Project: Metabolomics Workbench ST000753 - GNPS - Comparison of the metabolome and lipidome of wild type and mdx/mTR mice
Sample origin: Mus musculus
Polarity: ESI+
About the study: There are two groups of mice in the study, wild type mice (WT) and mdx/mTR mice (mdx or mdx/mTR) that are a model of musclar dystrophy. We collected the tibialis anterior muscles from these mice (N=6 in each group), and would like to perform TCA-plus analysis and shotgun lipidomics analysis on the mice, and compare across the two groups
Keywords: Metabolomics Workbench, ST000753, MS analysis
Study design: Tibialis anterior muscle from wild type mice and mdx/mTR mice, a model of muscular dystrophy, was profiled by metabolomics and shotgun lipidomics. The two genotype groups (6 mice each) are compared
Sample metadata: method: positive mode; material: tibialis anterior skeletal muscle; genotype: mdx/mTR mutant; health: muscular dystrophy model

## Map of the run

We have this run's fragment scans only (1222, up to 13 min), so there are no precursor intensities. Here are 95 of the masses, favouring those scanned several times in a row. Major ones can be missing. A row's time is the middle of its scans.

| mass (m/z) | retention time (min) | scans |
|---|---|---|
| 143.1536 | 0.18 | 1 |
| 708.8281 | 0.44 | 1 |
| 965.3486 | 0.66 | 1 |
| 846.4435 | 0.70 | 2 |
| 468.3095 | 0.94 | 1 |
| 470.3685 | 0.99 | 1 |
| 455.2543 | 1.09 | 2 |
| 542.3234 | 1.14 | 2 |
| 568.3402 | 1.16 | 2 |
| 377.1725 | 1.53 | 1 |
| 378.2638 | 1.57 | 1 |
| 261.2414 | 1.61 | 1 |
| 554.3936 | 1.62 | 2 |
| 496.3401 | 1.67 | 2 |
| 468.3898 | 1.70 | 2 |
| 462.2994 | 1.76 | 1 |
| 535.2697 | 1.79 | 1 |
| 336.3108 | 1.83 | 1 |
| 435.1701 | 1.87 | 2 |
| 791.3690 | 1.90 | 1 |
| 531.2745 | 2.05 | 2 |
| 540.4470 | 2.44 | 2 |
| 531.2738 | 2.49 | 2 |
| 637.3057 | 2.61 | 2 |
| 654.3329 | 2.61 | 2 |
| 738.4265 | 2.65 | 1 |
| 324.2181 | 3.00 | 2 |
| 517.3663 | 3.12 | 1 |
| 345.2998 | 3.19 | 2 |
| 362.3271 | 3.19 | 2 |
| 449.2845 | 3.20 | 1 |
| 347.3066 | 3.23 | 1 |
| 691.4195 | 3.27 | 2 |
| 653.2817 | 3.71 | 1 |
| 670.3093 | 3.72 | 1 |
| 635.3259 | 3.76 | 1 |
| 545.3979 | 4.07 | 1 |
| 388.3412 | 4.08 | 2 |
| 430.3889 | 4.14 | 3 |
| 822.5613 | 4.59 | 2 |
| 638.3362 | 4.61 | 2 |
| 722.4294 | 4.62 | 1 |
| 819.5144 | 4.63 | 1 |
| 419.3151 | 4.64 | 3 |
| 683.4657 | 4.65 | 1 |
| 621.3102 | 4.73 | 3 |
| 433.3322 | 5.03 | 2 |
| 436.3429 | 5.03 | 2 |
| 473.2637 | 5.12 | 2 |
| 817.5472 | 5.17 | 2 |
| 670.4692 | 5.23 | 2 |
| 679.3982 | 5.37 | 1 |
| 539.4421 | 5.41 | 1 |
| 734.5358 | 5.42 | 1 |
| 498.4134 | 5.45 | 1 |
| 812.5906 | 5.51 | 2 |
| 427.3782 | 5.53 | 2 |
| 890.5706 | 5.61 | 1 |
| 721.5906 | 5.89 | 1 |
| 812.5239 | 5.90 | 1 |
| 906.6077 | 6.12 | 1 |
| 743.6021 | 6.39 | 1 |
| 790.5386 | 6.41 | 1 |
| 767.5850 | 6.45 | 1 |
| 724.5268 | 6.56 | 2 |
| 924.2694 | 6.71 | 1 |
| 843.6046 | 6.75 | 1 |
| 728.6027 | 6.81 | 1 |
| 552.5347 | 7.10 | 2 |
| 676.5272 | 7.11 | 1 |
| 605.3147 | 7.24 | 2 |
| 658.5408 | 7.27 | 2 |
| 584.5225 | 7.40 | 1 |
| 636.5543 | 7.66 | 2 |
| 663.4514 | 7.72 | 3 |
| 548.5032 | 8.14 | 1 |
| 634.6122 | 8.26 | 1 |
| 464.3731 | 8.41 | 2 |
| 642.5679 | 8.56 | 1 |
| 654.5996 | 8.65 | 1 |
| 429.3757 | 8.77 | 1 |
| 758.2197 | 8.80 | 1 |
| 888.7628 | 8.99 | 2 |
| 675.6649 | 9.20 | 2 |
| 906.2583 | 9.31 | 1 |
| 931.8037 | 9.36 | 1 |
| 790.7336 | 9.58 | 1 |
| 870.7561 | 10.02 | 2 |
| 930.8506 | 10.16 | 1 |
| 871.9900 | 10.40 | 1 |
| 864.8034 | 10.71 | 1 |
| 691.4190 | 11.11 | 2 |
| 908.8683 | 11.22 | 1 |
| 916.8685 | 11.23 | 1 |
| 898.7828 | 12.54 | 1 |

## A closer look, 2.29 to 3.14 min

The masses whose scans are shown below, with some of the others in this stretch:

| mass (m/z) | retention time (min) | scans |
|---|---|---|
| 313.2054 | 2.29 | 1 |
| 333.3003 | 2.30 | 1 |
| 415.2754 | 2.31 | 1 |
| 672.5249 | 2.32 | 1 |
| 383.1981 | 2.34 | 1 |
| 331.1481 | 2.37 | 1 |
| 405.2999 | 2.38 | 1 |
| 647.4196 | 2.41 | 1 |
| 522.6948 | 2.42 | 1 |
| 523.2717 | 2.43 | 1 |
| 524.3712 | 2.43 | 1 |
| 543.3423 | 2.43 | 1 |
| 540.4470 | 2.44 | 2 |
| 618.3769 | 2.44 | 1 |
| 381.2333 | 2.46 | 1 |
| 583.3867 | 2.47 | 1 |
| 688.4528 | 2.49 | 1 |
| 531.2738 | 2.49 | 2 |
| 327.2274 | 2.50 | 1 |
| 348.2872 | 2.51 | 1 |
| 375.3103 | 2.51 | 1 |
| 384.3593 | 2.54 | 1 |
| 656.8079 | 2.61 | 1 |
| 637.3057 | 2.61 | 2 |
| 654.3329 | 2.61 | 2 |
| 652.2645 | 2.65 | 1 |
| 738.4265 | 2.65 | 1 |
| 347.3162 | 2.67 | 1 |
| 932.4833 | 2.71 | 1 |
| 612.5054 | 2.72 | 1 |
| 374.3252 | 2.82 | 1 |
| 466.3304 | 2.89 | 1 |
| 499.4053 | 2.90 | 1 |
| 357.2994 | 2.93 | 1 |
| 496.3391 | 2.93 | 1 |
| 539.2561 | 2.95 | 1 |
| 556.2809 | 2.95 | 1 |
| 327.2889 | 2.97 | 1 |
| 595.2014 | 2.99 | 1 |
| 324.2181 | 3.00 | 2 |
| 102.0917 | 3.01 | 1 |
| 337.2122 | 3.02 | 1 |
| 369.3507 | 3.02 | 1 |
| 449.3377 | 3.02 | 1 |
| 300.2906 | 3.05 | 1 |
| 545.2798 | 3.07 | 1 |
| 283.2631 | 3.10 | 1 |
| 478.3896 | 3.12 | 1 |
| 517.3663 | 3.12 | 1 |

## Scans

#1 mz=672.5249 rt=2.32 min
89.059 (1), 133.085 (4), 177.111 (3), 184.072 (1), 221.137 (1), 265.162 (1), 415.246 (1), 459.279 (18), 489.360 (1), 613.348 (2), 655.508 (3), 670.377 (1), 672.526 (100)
C34H74NO11+; most likely C34H70O11 as [M+NH4]+. No structure assigned. Likely class: Organooxygen compounds.
Annotated peaks:
  m/z 672.526 C34H74NO11+ precursor
  m/z 459.279 C20H43O11+
  m/z 265.162 C12H25O6+
  m/z 221.137 C10H21O5+
  m/z 177.111 C8H17O4+
  m/z 133.085 C6H13O3+
  m/z 89.059 C4H9O2+
Possible structures for C34H70O11 [M+NH4]+ (probability):
  CCCCCCCCCCCCCCOCCOCCOCCOCCOCCOCCOCCOCCOCCOCCO: 35%
  CCCCCCCCCCCCC(C)OCCOCCOCCOCCOCCOCCOCCOCCOCCOCCO (in silico): 5%
  not listed: 60%

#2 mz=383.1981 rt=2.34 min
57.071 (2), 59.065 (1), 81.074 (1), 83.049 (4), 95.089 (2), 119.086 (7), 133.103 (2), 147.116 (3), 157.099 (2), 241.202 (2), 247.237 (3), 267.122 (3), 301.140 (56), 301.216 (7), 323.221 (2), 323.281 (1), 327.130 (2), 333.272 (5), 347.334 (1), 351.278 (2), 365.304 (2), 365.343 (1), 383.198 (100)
By mass alone: 147.116 C11H15+, 119.086 C9H11+.

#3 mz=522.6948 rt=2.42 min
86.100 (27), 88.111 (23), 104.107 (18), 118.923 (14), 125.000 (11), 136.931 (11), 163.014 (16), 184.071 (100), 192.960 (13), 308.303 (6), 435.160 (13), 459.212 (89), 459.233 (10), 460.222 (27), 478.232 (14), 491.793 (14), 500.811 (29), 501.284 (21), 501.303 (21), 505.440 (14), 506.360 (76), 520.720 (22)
By mass alone: 104.107 C5H14NO+, 88.111 C5H14N+.

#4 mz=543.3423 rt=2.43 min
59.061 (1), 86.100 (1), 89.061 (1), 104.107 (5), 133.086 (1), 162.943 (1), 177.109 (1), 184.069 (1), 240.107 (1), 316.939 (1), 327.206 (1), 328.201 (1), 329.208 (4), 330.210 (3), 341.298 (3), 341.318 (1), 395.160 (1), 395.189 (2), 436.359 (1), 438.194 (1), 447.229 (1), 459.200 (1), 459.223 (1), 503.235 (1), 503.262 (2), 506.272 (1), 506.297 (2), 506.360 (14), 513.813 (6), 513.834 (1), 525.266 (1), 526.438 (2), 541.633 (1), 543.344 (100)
By mass alone: 104.107 C5H14NO+, 59.061 C2H7N2+.

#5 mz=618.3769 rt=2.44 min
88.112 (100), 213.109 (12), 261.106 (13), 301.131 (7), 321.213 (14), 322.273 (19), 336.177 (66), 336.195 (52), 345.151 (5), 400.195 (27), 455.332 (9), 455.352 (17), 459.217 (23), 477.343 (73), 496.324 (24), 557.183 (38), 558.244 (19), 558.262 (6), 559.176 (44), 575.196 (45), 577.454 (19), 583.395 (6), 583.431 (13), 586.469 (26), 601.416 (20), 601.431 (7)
Ion formula probably C29H58NNaO9P+. Another ion of the same compound would help confirm this.

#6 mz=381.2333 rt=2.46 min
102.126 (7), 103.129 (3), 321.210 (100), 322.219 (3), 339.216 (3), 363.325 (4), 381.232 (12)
Neutral losses: C2H4O2 to 321.210. By mass alone: 102.126 C6H16N+.

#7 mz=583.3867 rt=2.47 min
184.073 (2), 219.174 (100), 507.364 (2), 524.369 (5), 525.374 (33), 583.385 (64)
Ion formula probably C33H51N4O5+.
Annotated peaks:
  m/z 583.385 C33H51N4O5+ precursor
  m/z 219.174 C15H23O+
Possible structures for C33H47N3O5 [M+NH4]+ (probability):
  CC(C)(C)c1cc(Cn2c(=O)[nH]c(=O)n(Cc3cc(C(C)(C)C)c(O)c(C(C)(C)C)c3)c2=O)cc(C(C)(C)C)c1O: 46%
  not listed: 54%

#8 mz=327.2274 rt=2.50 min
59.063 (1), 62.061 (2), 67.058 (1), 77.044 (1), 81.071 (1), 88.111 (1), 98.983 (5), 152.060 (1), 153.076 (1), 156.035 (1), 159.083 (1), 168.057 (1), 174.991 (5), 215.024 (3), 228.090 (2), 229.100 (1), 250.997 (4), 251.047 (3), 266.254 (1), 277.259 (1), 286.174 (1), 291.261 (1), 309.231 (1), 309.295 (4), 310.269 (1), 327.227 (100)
By mass alone: 88.111 C5H14N+, 81.071 C6H9+, 62.061 C2H8NO+.

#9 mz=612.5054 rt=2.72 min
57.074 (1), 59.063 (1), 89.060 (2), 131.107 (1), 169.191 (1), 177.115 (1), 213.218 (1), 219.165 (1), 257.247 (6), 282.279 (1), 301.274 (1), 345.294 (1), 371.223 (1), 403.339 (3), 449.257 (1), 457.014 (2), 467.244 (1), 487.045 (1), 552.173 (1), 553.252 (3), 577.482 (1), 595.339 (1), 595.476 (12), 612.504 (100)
Neutral losses: NH3 to 595.476. By mass alone: 131.107 C7H15O2+, 89.060 C4H9O2+.

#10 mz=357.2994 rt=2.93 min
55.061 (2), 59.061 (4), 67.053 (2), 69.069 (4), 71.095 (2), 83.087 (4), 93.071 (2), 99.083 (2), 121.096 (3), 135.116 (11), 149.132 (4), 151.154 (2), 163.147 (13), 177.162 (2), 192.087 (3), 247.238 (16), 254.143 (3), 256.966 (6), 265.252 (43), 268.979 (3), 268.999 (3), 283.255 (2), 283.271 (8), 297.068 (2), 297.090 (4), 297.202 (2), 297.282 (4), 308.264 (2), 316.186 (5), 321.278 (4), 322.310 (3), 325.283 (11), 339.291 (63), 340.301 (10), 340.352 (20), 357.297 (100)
C21H41O4+; most likely C21H40O4 as [M+H]+. No structure assigned. Likely class: Glycerolipids.
Annotated peaks:
  m/z 357.297 C21H41O4+ precursor
  m/z 339.291 C21H39O3+ (loss of H2O)
  m/z 321.278 C21H37O2+ (loss of 2 H2O)
  m/z 265.252 C18H33O+ (loss of C3H8O3)
  m/z 163.147 C12H19+
  m/z 149.132 C11H17+
  m/z 135.116 C10H15+
  m/z 69.069 C5H9+

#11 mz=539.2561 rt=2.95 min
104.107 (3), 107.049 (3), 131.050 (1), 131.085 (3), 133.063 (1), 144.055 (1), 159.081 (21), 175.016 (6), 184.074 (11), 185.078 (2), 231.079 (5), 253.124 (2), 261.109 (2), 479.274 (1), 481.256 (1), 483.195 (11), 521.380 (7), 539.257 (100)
Neutral losses: C4H8 to 483.195. By mass alone: 131.085 C10H11+, 104.107 C5H14NO+.

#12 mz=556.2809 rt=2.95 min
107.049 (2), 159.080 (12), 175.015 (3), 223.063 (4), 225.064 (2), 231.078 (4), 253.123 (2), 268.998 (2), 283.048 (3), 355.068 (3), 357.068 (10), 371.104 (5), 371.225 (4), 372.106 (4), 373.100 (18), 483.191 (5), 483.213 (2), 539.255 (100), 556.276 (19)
Neutral losses: NH3 to 539.255. Ranked ion formulas (unconfirmed): C24H43N3NaO10+ 0.90; C30H42N3O5S+ 0.10. The first would be C24H43N3O10 as [M+Na]+. Under C24H43N3NaO10+: assigned product ions: 539.255 C24H40N2NaO10+, 483.191 C20H32N2NaO10+, 371.225 C16H35O9+, 371.104 C13H20N2NaO9+, 159.080 C11H11O+.

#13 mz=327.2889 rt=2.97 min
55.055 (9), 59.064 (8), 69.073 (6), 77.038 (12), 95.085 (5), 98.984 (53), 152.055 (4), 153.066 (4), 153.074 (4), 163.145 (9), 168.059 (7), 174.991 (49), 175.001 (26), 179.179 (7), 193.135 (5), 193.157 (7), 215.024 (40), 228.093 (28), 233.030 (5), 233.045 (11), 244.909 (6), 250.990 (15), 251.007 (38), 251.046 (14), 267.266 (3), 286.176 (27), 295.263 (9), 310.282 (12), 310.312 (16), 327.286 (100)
Ion formula probably C20H39O3+. The call may need more than this one scan.

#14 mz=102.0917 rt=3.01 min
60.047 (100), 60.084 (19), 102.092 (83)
Ion formula probably C5H12NO+.

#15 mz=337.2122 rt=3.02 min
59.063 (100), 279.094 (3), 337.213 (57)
Ion formula probably C18H29N2O4+. Much of the strong signal is not assigned to this ion.

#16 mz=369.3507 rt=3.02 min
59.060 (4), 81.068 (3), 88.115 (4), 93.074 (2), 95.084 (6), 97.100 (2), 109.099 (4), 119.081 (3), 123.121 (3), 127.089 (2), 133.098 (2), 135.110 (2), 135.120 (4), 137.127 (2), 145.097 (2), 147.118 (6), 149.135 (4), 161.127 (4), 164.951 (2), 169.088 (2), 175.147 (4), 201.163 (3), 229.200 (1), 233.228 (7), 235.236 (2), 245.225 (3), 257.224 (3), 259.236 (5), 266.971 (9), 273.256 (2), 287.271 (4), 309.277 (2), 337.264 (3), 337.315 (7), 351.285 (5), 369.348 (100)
Ion formula C27H45+; adduct and structure open.

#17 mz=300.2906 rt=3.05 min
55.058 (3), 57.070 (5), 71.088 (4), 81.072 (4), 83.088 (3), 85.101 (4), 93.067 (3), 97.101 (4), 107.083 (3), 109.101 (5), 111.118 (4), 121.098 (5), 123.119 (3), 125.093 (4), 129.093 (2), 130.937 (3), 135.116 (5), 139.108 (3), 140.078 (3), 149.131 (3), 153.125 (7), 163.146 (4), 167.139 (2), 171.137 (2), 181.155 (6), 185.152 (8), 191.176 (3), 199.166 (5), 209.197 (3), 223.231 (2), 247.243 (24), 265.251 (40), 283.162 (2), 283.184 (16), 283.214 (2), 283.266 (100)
Ion formula probably C18H38NO2+. Another ion of the same compound would help confirm this.

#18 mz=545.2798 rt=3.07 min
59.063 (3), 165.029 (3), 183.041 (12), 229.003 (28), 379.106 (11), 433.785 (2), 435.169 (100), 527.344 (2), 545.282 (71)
Ranked ion formulas (unconfirmed): C32H43NaO4P+ 0.09.

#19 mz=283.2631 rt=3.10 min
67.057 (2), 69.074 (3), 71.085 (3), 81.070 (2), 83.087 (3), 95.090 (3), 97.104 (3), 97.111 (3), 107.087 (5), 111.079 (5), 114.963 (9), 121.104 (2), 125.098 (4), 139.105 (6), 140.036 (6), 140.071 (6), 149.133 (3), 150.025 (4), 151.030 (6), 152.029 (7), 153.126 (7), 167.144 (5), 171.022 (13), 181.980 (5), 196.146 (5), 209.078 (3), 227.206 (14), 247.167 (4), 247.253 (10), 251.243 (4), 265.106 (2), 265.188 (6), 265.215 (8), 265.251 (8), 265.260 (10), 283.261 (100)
Ion formula probably C18H35O2+.

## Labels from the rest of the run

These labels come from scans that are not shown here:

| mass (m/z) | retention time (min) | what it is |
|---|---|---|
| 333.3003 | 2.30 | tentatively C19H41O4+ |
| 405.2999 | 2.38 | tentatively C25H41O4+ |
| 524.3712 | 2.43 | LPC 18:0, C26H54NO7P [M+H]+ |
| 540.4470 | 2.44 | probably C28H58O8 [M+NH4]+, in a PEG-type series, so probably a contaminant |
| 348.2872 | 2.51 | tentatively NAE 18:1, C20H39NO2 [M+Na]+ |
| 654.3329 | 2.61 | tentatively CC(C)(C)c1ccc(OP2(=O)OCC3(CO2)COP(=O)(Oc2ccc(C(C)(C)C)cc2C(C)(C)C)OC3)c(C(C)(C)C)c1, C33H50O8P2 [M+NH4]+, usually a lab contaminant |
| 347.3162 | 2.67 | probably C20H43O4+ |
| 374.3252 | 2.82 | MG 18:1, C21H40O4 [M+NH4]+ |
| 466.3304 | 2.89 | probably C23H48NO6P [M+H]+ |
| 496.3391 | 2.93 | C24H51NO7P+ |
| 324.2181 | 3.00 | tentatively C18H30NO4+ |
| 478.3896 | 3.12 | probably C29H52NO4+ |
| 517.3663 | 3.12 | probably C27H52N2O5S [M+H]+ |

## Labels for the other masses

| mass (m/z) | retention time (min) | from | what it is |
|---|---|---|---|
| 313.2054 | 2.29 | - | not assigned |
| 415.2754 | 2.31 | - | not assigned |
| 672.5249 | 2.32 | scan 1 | probably C34H70O11 [M+NH4]+ |
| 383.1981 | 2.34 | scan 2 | not assigned |
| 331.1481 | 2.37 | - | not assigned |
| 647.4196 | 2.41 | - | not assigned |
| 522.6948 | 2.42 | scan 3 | not assigned |
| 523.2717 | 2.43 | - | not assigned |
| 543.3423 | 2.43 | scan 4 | not assigned |
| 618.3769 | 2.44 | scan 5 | tentatively C29H58NNaO9P+ |
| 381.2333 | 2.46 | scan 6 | not assigned |
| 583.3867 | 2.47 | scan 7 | tentatively C33H51N4O5+ |
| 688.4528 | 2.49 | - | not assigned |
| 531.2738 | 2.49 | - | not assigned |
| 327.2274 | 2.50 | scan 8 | not assigned |
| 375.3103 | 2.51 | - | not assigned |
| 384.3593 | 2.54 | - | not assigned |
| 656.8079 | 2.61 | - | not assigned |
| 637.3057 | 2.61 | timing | probably [M+H]+ of the molecule that gives 654.3329 (C33H50O8P2), usually a lab contaminant |
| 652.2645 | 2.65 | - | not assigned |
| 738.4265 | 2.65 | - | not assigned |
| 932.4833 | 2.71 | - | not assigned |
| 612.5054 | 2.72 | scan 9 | not assigned |
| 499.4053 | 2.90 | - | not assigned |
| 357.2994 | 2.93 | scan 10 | probably C21H40O4 [M+H]+ |
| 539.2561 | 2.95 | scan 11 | not assigned |
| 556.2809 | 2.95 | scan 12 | not assigned |
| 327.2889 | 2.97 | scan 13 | tentatively C20H39O3+ |
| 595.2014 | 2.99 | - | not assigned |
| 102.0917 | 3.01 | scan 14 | tentatively C5H12NO+ |
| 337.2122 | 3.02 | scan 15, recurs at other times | tentatively C18H29N2O4+ (the spectrum may be mixed) (perhaps background, or a peak's tail) |
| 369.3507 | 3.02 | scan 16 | probably C27H45+ |
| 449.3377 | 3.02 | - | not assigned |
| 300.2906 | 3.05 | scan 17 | tentatively C18H38NO2+ |
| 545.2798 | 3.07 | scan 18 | not assigned |
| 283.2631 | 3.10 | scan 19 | tentatively C18H35O2+ |

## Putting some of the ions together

- At 2.61 min, 2 masses probably come from one molecule, tentatively CC(C)(C)c1ccc(OP2(=O)OCC3(CO2)COP(=O)(Oc2ccc(C(C)(C)C)cc2C(C)(C)C)OC3)c(C(C)(C)C)c1 (C33H50O8P2), usually a lab contaminant: 654.3329 [M+NH4]+ and 637.3057 [M+H]+.